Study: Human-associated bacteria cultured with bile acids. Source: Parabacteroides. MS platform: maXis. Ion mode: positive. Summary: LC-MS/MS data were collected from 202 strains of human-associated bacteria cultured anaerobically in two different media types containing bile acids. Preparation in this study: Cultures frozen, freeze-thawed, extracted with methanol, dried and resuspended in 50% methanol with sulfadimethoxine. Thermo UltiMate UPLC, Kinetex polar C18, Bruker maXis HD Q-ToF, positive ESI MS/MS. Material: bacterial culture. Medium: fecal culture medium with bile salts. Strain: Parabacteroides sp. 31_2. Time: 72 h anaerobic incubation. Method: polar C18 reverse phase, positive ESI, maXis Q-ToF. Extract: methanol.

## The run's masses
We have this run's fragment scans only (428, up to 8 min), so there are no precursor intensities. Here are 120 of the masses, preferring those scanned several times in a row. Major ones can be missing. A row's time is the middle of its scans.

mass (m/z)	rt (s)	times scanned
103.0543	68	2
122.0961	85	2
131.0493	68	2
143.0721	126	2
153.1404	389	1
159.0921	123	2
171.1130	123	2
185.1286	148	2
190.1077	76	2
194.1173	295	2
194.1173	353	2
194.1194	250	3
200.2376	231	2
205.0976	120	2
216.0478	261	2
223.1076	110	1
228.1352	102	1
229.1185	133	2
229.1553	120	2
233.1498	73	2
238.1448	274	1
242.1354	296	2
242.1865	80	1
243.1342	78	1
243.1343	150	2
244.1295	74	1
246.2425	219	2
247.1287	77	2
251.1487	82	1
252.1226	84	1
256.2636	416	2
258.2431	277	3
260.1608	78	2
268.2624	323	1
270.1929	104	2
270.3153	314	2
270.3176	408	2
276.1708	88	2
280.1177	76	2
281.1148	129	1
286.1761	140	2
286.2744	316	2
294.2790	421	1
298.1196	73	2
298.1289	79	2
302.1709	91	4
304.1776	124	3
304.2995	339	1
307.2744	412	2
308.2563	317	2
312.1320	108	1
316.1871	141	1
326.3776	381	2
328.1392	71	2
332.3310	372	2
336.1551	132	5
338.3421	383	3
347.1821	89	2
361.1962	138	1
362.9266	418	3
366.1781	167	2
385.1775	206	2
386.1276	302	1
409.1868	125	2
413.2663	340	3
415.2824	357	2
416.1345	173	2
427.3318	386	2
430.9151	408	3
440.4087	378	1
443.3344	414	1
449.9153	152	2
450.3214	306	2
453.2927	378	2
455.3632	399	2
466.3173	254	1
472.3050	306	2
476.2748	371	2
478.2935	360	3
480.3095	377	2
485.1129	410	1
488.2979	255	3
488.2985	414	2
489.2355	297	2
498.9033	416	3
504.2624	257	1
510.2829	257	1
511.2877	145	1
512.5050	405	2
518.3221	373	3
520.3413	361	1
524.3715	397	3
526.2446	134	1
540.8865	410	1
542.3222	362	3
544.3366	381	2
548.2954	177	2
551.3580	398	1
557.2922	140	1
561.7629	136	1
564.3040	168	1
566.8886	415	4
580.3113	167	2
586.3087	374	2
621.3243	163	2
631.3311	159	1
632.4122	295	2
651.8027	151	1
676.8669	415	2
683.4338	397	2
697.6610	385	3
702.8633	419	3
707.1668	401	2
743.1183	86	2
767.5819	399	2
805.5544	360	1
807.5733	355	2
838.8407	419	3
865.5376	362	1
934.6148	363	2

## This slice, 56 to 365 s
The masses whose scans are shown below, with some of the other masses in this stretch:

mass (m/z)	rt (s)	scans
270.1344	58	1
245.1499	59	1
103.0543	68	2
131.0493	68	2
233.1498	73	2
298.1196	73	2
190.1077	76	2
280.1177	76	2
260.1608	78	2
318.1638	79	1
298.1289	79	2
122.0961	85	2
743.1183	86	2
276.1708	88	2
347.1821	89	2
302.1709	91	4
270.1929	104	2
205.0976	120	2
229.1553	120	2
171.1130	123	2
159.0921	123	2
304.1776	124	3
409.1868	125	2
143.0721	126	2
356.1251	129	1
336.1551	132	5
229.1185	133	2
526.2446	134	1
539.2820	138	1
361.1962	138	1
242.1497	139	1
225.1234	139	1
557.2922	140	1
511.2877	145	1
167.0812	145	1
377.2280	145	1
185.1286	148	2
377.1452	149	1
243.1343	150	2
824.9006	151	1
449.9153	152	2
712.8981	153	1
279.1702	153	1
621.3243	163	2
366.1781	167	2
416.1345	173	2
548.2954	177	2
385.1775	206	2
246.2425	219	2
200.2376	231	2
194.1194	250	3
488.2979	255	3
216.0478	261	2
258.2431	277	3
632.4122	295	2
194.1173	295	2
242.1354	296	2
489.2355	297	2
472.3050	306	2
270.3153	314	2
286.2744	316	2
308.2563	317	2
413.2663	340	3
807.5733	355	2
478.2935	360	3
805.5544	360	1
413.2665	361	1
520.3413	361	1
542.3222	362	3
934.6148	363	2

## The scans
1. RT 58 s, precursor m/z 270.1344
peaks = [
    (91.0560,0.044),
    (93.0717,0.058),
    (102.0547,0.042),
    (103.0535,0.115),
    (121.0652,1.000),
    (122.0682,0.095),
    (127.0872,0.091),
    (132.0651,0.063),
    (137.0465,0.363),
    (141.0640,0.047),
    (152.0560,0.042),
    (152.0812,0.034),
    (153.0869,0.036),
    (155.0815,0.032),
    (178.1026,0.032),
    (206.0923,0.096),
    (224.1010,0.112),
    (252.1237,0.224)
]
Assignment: C13H20NO5+; most likely C13H19NO5 as [M+H]+. No structure assigned.

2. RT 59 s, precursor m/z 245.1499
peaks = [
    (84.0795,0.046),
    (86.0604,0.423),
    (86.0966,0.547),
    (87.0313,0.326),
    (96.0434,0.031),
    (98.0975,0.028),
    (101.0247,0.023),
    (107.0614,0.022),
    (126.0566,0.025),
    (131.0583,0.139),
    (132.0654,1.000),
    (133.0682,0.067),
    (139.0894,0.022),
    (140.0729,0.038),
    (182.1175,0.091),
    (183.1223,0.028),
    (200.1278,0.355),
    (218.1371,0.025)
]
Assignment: C11H21N2O4+; most likely C11H20N2O4 as [M+H]+. No structure assigned.
Possible structures for C11H20N2O4 [M+H]+ (probability): 0.10 isoleucyl-hydroxyproline, CCC(C)C(N)C(=O)N1CC(O)CC1C(=O)O | 0.10 CC(C)CC(N)C(=O)N1CC(O)CC1C(=O)O | 0.80 other

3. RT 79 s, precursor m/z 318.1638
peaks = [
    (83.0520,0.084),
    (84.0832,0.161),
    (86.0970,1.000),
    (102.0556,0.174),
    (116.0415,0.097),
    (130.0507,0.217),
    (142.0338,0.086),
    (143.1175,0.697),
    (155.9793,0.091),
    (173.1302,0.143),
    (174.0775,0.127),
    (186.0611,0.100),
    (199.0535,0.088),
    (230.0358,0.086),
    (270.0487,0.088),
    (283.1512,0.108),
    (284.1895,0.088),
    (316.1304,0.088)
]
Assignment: Fragments with one fitting formula: 143.1175 C7H15N2O+, 86.0970 C5H12N+.

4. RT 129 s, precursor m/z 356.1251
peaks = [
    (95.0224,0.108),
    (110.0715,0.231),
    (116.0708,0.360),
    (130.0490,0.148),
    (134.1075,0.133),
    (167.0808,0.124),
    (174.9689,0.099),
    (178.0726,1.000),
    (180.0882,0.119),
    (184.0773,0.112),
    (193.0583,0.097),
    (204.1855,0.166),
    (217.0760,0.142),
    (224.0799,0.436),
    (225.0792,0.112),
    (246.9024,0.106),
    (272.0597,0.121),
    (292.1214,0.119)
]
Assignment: Fragments with one fitting formula: 116.0708 C5H10NO2+, 110.0715 C5H8N3+.

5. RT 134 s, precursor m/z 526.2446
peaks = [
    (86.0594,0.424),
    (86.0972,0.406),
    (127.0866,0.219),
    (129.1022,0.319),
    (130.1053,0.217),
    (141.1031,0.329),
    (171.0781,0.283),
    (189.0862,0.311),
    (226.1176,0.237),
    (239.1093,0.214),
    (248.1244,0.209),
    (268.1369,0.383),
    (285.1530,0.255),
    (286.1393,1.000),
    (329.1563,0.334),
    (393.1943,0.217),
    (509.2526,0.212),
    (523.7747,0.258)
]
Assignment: Fragments with one fitting formula: 129.1022 C6H13N2O+, 127.0866 C6H11N2O+.

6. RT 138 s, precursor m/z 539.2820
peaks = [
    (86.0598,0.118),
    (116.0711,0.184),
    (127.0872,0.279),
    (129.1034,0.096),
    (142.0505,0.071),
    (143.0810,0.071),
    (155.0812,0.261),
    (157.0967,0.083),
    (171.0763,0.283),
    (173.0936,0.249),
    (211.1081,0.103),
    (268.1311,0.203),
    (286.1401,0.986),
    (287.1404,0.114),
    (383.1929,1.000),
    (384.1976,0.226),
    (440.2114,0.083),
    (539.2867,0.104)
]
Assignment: C24H39N6O8+; most likely C24H38N6O8 as [M+H]+. No structure assigned.
Possible structures for C24H38N6O8 [M+H]+ (probability): 0.19 CC(C)C(N)C(=O)NCC(=O)N1CCCC1C(=O)N1CC(O)CC1C(=O)NCC(=O)N1CCCC1C(=O)O (in silico) | 0.81 other

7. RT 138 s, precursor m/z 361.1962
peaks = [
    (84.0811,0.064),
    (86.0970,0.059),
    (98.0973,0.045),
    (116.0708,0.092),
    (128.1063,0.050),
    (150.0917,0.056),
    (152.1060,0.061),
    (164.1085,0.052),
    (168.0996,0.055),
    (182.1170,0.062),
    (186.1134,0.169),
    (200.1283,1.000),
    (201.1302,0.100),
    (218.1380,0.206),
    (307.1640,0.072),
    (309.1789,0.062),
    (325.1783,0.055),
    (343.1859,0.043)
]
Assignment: Composition C16H29N2O7+; not identified further.

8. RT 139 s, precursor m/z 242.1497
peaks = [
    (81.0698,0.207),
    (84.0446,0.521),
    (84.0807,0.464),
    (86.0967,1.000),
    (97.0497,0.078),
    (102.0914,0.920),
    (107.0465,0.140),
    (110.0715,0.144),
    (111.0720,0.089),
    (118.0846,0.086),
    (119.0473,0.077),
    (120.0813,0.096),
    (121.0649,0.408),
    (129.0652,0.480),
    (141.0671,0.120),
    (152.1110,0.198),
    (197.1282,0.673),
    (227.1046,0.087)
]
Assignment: Best ion formula, uncertain: C11H20N3O3+.
Possible structures for C11H19N3O3 [M+H]+ (probability): 0.35 CC(C)CC1NC(=O)C(CCC(N)=O)NC1=O | 0.65 other

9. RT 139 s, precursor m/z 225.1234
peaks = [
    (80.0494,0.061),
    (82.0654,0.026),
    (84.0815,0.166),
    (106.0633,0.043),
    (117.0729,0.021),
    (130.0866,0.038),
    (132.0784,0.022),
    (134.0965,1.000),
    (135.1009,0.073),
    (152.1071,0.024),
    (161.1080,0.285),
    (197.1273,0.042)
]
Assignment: Mass differences fit CH2O2 + H2O to 161.1080. Best ion formula, uncertain: C11H17N2O3+.

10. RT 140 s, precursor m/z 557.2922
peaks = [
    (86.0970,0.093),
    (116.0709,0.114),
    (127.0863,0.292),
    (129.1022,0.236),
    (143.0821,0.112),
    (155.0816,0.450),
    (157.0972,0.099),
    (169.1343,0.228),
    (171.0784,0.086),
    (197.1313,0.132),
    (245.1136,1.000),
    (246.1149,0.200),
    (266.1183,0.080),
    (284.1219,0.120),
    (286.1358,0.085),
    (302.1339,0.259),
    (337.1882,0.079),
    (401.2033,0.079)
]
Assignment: C24H41N6O9+; most likely C24H40N6O9 as [M+H]+. No structure assigned.
Possible structures for C24H40N6O9 [M+H]+ (probability): 0.15 CC(C)C(NC(=O)CN)C(=O)NC(C(=O)NCC(=O)N1CCCC1C(=O)NC(CCC(=O)O)C(=O)O)C(C)C (in silico) | 0.85 other

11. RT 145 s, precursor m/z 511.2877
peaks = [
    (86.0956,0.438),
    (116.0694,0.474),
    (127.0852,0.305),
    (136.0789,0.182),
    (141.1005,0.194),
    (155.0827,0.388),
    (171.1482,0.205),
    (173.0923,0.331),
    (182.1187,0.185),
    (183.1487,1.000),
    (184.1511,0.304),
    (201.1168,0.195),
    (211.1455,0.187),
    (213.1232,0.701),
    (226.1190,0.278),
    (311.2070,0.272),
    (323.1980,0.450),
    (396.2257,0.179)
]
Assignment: C23H39N6O7+; most likely C23H38N6O7 as [M+H]+. No structure assigned.

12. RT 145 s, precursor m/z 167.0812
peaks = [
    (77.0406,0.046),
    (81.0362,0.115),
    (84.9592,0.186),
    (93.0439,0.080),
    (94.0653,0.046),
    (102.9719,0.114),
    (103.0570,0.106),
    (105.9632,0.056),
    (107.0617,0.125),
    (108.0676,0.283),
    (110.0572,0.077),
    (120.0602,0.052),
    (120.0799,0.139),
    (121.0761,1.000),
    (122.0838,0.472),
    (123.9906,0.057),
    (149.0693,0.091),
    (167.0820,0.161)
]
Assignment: Mass differences fit CH2O2 to 121.0761. C8H11N2O2+; most likely C8H10N2O2 as [M+H]+. No structure assigned. A better scan would help confirm this.

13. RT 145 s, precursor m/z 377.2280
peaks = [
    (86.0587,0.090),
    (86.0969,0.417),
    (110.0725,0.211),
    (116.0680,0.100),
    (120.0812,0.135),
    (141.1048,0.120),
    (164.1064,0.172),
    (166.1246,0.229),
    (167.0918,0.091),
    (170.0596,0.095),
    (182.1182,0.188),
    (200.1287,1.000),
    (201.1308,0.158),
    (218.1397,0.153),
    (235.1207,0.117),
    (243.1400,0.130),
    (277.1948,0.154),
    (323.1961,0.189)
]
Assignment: Mass differences fit 3 H2O to 323.1961. C17H33N2O7+; most likely C17H32N2O7 as [M+H]+. No structure assigned. A better scan would help confirm this.

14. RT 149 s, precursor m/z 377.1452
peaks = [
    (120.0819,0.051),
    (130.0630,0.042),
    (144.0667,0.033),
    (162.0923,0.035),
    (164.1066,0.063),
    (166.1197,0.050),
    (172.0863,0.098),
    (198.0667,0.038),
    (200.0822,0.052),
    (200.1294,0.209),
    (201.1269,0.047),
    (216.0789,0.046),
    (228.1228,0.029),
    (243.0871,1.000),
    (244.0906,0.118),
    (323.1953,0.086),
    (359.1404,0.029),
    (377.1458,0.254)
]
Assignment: [M+H]+ of C17H20N4O6, probably Riboflavin, Cc1cc2nc3c(=O)[nH]c(=O)nc-3n(CC(O)C(O)C(O)CO)c2cc1C.
Possible structures for C17H20N4O6 [M+H]+ (probability): 0.87 Riboflavin, Cc1cc2nc3c(=O)[nH]c(=O)nc-3n(CC(O)C(O)C(O)CO)c2cc1C | 0.13 other

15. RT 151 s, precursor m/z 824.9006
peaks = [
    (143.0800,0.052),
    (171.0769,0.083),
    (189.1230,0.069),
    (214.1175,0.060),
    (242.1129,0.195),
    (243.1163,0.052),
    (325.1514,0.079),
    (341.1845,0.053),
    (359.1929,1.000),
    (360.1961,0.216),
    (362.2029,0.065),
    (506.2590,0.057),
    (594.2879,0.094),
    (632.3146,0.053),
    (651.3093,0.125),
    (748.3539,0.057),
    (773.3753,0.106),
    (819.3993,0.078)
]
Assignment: Fragments with one fitting formula: 171.0769 C7H11N2O3+.

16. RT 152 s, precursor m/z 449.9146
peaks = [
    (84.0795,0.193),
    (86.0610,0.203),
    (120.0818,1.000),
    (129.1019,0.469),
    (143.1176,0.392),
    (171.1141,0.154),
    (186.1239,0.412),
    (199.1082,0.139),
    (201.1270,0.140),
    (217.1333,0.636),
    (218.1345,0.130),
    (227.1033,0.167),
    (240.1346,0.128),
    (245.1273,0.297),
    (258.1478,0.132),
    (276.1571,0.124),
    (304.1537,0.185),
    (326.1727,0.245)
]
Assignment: Fragments with one fitting formula: 143.1176 C7H15N2O+, 129.1019 C6H13N2O+.

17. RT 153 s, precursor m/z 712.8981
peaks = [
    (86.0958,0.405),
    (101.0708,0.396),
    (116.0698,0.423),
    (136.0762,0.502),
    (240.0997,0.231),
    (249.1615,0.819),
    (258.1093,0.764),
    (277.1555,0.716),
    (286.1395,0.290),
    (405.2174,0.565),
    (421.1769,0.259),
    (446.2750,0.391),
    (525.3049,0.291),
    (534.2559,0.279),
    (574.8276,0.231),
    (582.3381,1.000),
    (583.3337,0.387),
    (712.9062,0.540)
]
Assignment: Fragments with one fitting formula: 136.0762 C8H10NO+, 101.0708 C4H9N2O+, 86.0958 C5H12N+.

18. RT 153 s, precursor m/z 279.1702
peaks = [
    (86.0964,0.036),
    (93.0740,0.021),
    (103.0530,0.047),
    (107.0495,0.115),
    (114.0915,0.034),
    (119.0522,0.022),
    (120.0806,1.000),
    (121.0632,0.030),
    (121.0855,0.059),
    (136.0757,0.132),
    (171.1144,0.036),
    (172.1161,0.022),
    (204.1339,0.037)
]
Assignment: C15H23N2O3+; most likely C15H22N2O3 as [M+H]+. No structure assigned.

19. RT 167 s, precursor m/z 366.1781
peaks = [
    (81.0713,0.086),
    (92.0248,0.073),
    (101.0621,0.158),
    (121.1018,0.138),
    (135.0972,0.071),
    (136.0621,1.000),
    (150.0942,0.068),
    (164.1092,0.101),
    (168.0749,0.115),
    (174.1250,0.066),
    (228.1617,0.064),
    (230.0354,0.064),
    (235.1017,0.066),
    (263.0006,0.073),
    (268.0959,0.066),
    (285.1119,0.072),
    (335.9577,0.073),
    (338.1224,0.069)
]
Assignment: Fragments with one fitting formula: 136.0621 C5H6N5+, 121.1018 C9H13+.

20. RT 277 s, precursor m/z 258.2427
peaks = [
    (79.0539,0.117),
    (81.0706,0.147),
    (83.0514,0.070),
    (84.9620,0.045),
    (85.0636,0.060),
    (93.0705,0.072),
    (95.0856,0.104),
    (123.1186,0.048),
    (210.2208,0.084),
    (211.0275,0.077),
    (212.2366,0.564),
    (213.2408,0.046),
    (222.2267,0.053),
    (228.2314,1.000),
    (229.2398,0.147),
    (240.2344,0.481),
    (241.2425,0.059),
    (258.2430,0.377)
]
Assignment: Mass differences fit CH2O to 228.2314, CH2O2 to 212.2366. C15H32NO2+; most likely C15H31NO2 as [M+H]+. No structure assigned.

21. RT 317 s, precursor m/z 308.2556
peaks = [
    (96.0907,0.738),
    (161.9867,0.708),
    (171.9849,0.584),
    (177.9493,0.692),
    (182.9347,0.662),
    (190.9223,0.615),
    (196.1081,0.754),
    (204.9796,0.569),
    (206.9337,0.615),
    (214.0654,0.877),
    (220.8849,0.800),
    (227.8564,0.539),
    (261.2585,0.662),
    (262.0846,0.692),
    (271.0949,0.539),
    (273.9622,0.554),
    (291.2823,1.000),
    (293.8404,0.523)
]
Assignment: Composition C17H35NNaO2+; not identified further. Another ion of the same compound would help confirm this. Much of the strong signal is not assigned to this ion.

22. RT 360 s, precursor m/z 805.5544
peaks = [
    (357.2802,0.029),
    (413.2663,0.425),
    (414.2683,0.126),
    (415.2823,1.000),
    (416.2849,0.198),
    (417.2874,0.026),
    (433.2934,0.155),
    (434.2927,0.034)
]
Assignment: Fragments: 415.2823 C24H40NaO4+, 413.2663 C24H38NaO4+. Best ion formula, uncertain: C48H78NaO8+. Likely class: Steroids and steroid derivatives.
Possible structures for C48H78O8 [M+Na]+ (probability): 0.13 CC(CCC(=O)OC1CCC2(C)C(C1)CC(O)C1C2CC(O)C2(C)C(C(C)CCC(=O)O)CCC12)C1CCC2C3CCC4CC(O)CCC4(C)C3CC(O)C12C | 0.11 CC(CCC(=O)OC1CCC2(C)C(C1)CC(O)C1C2CC(O)C2(C)C(C(C)CCC(=O)O)CCC12)C1CCC2C3C(O)CC4CC(O)CCC4(C)C3CCC12C | 0.76 other

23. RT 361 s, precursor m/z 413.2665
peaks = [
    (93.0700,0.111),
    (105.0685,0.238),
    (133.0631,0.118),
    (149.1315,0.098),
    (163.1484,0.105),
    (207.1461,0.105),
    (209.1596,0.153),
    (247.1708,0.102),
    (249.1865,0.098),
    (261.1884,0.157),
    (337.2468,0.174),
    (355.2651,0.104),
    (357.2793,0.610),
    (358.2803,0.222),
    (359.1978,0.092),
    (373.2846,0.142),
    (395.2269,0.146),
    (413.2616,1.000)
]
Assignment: Fragments with one fitting formula: 163.1484 C12H19+, 93.0700 C7H9+.

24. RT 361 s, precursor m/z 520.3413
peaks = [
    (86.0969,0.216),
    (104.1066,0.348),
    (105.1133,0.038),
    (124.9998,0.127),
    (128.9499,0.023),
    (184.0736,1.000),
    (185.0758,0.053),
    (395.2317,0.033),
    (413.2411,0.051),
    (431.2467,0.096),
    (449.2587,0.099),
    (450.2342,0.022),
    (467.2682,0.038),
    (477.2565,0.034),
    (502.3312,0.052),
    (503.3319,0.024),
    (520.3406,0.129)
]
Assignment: Lipid: LPC 18:2 (C26H50NO7P, [M+H]+).

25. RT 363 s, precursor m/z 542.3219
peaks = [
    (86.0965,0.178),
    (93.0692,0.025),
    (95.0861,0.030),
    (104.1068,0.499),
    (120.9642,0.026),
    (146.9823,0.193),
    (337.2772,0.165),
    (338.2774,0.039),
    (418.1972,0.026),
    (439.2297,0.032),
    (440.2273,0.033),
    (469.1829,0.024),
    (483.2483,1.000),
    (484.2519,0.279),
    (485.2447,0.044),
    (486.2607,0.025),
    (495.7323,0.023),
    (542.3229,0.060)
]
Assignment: Elutes with scan 24, and together they fit one molecule, C26H50NO7P, as [M+H]+ there and [M+Na]+ here. The ion is then C26H50NNaO7P+.

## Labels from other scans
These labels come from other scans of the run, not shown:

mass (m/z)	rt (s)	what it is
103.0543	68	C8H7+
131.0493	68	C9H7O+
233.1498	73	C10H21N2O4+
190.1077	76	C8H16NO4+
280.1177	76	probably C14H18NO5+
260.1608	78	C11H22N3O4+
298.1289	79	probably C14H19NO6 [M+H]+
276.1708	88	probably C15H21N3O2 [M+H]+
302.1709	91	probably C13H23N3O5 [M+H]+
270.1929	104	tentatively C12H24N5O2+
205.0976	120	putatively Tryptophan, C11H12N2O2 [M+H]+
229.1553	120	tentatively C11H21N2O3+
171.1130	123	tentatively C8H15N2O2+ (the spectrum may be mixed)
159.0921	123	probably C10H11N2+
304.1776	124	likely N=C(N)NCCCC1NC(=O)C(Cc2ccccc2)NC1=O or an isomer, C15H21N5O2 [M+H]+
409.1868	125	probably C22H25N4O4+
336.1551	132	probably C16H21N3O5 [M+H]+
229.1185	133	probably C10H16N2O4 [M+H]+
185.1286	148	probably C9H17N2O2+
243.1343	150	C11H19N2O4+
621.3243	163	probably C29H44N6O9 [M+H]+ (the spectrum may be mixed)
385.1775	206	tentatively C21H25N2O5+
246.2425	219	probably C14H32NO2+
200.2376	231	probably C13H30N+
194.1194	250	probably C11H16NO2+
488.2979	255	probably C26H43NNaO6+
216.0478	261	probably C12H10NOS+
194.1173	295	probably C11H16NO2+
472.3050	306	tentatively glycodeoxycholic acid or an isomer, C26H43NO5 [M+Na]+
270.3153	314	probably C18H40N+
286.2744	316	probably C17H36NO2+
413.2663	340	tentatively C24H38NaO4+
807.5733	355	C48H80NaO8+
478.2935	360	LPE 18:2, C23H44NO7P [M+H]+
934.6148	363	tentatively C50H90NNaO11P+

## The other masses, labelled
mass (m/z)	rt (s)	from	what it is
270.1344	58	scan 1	probably C13H19NO5 [M+H]+
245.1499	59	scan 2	probably C11H20N2O4 [M+H]+
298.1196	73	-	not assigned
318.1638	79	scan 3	not assigned
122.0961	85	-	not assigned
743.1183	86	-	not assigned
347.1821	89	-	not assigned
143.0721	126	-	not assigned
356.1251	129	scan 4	not assigned
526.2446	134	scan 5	not assigned
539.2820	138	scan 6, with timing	probably [M+H-H2O]+ of the molecule that gives 557.2922 (C24H40N6O9)
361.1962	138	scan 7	C16H29N2O7+
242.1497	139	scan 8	tentatively C11H20N3O3+
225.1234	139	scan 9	tentatively C11H17N2O3+
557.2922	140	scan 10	probably C24H40N6O9 [M+H]+
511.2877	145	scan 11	probably C23H38N6O7 [M+H]+
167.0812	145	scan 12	probably C8H10N2O2 [M+H]+
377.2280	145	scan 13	probably C17H32N2O7 [M+H]+
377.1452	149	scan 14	likely Riboflavin, C17H20N4O6 [M+H]+
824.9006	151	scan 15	not assigned
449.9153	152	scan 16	not assigned
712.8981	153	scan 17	not assigned
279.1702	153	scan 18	probably C15H22N2O3 [M+H]+
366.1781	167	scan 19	not assigned
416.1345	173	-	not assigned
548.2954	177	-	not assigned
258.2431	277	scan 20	probably C15H31NO2 [M+H]+
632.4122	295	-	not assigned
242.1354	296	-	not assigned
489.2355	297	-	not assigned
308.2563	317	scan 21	probably C17H35NNaO2+ (the spectrum may be mixed)
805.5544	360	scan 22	tentatively C48H78NaO8+
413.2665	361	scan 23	not assigned
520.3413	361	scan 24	LPC 18:2, C26H50NO7P [M+H]+
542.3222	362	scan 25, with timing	probably [M+Na]+ of the molecule that gives 520.3413 (LPC 18:2)

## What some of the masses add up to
- At 140 s, 2 masses probably come from one molecule, C24H40N6O9: 557.2922 [M+H]+ and 539.2820 [M+H-H2O]+.
- At 361 s, 2 masses probably come from one molecule, LPC 18:2 (C26H50NO7P): 520.3413 [M+H]+ and 542.3222 [M+Na]+.